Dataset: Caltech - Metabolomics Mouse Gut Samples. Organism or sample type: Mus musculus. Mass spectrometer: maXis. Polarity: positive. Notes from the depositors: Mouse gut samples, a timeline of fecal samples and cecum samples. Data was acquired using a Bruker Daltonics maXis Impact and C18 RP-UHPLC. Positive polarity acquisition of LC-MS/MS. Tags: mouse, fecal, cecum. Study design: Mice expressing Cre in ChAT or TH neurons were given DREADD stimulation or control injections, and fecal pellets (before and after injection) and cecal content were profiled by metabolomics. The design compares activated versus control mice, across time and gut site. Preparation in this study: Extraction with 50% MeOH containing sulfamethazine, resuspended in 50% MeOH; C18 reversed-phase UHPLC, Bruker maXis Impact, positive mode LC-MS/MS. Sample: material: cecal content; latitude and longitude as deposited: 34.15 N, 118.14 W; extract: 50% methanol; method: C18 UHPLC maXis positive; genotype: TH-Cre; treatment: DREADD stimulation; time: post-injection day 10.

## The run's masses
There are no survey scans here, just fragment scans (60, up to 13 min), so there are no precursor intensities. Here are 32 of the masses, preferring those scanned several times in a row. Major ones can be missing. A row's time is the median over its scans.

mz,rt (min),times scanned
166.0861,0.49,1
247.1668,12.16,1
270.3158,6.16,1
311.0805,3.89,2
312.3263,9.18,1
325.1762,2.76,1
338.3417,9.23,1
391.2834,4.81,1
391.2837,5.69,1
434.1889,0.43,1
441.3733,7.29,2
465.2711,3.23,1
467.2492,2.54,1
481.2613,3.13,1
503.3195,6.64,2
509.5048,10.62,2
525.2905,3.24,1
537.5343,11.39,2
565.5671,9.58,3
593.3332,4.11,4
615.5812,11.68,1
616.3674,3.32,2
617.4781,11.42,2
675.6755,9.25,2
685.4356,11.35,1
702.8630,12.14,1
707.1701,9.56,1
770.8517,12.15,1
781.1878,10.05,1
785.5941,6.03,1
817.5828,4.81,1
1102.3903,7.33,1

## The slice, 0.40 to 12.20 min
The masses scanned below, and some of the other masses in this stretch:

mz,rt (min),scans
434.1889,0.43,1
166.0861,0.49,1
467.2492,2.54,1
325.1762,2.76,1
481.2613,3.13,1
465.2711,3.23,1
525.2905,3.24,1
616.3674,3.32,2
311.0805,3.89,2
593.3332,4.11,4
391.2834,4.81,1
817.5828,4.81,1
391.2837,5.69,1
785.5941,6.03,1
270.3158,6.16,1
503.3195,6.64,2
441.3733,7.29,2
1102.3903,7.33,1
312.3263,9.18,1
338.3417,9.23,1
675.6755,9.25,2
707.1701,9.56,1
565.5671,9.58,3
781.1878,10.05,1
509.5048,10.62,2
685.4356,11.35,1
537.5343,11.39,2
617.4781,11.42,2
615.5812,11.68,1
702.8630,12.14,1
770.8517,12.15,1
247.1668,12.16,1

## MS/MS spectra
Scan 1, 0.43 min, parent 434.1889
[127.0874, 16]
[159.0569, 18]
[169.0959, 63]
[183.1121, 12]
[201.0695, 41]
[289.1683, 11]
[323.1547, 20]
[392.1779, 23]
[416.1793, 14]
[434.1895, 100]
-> C17H32N5O4S2+; most likely C17H31N5O4S2 as [M+H]+. No structure assigned.
Peaks: 169.0959 C8H13N2O2+; 183.1121 C9H15N2O2+; 289.1683 C12H25N4O2S+ (loss of C5H7NO2S); 323.1547 C12H27N4O2S2+ (loss of C5H5NO2); 392.1779 C15H30N5O3S2+ (loss of C2H2O); 416.1793 C17H30N5O3S2+ (loss of H2O); 434.1895 precursor

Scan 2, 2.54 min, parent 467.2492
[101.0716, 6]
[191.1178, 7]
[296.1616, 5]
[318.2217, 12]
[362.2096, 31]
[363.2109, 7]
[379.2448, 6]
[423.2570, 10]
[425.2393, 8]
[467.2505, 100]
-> Tentative composition C22H35N4O7+.
Ranked candidates for C22H34N4O7 [M+H]+: CC(=O)NC(CCCCN=c1ccn(CCCCC(NC(C)=O)C(=O)O)c(C)c1O)C(=O)O (0.23); not listed (0.77)
Peaks: 101.0716 C4H9N2O+; 191.1178 C11H15N2O+; 296.1616 C19H22NO2+; 423.2570 C21H35N4O5+ (loss of CO2); 425.2393 C20H33N4O6+ (loss of C2H2O); 467.2505 precursor

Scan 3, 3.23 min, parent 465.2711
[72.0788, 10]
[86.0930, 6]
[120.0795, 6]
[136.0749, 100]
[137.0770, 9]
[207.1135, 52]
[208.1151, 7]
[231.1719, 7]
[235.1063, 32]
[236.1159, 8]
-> Tentative composition C23H37N4O6+.
Peaks: 120.0795 C8H10N+; 136.0749 C8H10NO+; 235.1063 C12H15N2O3+; 236.1159 C15H14N3+

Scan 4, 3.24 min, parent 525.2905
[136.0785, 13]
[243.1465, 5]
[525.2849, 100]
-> Tentative composition C22H46NaO12+. This ion alone may not settle the call.

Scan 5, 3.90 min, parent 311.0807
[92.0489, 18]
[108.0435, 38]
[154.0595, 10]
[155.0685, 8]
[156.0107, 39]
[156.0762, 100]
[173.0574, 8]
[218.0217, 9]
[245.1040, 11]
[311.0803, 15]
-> [M+H]+ of C12H14N4O4S, probably Sulfadimethoxine, COc1cc(NS(=O)(=O)c2ccc(N)cc2)nc(OC)n1. Likely class: Benzene and substituted derivatives.
Ranked candidates for C12H14N4O4S [M+H]+: Sulfadimethoxine, COc1cc(NS(=O)(=O)c2ccc(N)cc2)nc(OC)n1 (0.79); sulphamoprine, COc1cc(OC)nc(NS(=O)(=O)c2ccc(N)cc2)n1 (0.09); Sulfadoxine, COc1ncnc(NS(=O)(=O)c2ccc(N)cc2)c1OC (0.05); not listed (0.07)
Peaks: 92.0489 C6H6N+; 108.0435 C6H6NO+; 154.0595 C6H8N3O2+ (loss of C6H7NO2S); 156.0107 C6H6NO2S+ (loss of C6H9N3O2); 156.0762 C6H10N3O2+ (loss of C6H5NO2S); 218.0217 C6H8N3O4S+ (loss of C6H7N); 311.0803 precursor

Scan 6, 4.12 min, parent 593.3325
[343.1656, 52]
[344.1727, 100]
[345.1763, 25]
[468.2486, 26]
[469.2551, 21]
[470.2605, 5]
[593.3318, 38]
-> C33H45N4O6+; most likely C33H44N4O6 as [M+H]+. No structure assigned. Likely class: Tetrapyrroles and derivatives.
Ranked candidates for C33H44N4O6 [M+H]+: CCC1=C(C)C(Cc2[nH]c(C=C3N=C(CC4NC(=O)C(C)C4CC)C(C)=C3CCC(=O)O)c(CCC(=O)O)c2C)NC1=O (in silico) (0.16); not listed (0.84)
Peaks: 344.1727 C22H22N3O+; 469.2551 C28H37O6+ (loss of C5H8N4); 593.3318 precursor

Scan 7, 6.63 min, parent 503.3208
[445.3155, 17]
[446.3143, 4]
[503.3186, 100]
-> Tentative composition C24H48NaO9+.
Ranked candidates for C24H48O9 [M+Na]+: CCCCCCCCCCOCCOCCOCCOCCOCCOCCOCC(=O)O (0.43); not listed (0.57)
Peaks: 445.3155 C24H45O7+; 503.3186 precursor

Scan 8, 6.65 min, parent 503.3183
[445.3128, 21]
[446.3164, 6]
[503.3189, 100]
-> Tentative composition C24H48NaO9+.
Ranked candidates for C24H48O9 [M+Na]+: CCCCCCCCCCOCCOCCOCCOCCOCCOCCOCC(=O)O (0.43); not listed (0.57)

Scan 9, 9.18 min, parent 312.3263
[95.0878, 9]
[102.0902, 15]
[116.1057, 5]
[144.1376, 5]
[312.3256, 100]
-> Tentatively Icosanamide, CCCCCCCCCCCCCCCCCCCC(N)=O or a related isomer (C20H41NO, [M+H]+). Likely class: Fatty Acyls.
Ranked candidates for C20H41NO [M+H]+: Icosanamide, CCCCCCCCCCCCCCCCCCCC(N)=O (0.22); N,N-dimethyloctadecanamide, CCCCCCCCCCCCCCCCCC(=O)N(C)C (0.04); not listed (0.74)
Peaks: 102.0902 C5H12NO+; 116.1057 C6H14NO+ (loss of C14H28); 144.1376 C8H18NO+ (loss of C12H24); 312.3256 precursor

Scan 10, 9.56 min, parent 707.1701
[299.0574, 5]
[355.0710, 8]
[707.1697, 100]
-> Reads as siloxane background ion. This scan alone may not settle the call.

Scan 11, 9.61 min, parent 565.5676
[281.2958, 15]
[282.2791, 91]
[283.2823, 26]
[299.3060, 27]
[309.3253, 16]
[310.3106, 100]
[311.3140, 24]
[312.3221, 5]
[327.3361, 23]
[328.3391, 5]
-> [M+H]+ of C36H72N2O2; probably N-[2-(hexadecanoylamino)ethyl]octadecanamide, CCCCCCCCCCCCCCCCCC(=O)NCCNC(=O)CCCCCCCCCCCCCCC or a near isomer. Likely class: Fatty Acyls.
Peaks: 281.2958 C18H37N2+; 282.2791 C18H36NO+; 299.3060 C18H39N2O+; 309.3253 C20H41N2+; 310.3106 C20H40NO+; 327.3361 C20H43N2O+

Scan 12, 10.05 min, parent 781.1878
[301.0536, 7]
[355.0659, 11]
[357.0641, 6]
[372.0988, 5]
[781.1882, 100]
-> Reads as siloxane background ion. This scan alone may not settle the call.

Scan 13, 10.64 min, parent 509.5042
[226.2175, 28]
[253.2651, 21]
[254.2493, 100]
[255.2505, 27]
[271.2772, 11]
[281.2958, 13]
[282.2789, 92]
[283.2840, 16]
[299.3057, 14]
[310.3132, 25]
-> The ion is C32H65N2O2+. This scan alone may not settle the call.

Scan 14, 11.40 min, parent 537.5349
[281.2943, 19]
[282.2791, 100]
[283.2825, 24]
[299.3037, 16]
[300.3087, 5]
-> Tentatively N-[2-(hexadecanoylamino)ethyl]hexadecanamide, CCCCCCCCCCCCCCCC(=O)NCCNC(=O)CCCCCCCCCCCCCCC or a related isomer (C34H68N2O2, [M+H]+). Likely class: Fatty Acyls.
Peaks: 281.2943 C18H37N2+; 282.2791 C18H36NO+; 299.3037 C18H39N2O+

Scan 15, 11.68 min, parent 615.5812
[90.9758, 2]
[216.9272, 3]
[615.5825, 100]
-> Reads as inorganic or metal-containing ion. This scan alone may not settle the call.

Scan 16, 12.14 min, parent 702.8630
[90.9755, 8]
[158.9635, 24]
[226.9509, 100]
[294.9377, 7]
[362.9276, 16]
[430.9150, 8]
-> Reads as salt cluster ion. This scan alone may not settle the call.

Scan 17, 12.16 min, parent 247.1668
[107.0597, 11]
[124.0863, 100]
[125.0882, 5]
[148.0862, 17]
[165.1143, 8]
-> Tentative composition C12H19N6+.
Peaks: 107.0597 C6H7N2+ (loss of C6H12N4); 124.0863 C6H10N3+ (loss of C6H9N3); 148.0862 C8H10N3+ (loss of C4H9N3)

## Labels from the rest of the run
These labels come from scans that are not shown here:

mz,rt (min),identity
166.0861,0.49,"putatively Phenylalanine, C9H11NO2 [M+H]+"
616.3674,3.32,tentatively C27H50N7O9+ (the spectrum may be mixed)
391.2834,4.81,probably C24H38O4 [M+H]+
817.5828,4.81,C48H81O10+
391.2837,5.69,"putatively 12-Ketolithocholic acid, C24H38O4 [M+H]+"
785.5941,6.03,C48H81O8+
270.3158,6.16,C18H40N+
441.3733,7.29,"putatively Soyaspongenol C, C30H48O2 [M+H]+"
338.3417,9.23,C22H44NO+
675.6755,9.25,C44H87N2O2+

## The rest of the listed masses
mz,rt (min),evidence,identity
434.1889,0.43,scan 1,probably C17H31N5O4S2 [M+H]+
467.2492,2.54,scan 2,tentatively C22H35N4O7+
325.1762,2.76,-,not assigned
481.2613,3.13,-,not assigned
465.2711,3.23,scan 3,tentatively C23H37N4O6+
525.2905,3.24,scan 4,tentatively C22H46NaO12+
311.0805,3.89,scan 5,"likely Sulfadimethoxine, C12H14N4O4S [M+H]+, often an added standard"
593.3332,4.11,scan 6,probably C33H44N4O6 [M+H]+
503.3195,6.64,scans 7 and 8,tentatively C24H48NaO9+
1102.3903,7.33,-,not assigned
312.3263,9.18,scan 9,"tentatively Icosanamide or an isomer, C20H41NO [M+H]+"
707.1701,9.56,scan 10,probably a siloxane background ion
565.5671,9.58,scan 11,"likely N-[2-(hexadecanoylamino)ethyl]octadecanamide or an isomer, C36H72N2O2 [M+H]+, usually a lab contaminant"
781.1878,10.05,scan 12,probably a siloxane background ion
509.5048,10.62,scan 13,probably C32H65N2O2+
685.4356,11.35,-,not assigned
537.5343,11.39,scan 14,"tentatively N-[2-(hexadecanoylamino)ethyl]hexadecanamide or an isomer, C34H68N2O2 [M+H]+, usually a lab contaminant"
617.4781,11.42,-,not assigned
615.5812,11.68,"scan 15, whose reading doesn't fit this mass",not assigned
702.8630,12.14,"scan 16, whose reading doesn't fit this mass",not assigned
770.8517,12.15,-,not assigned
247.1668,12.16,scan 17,tentatively C12H19N6+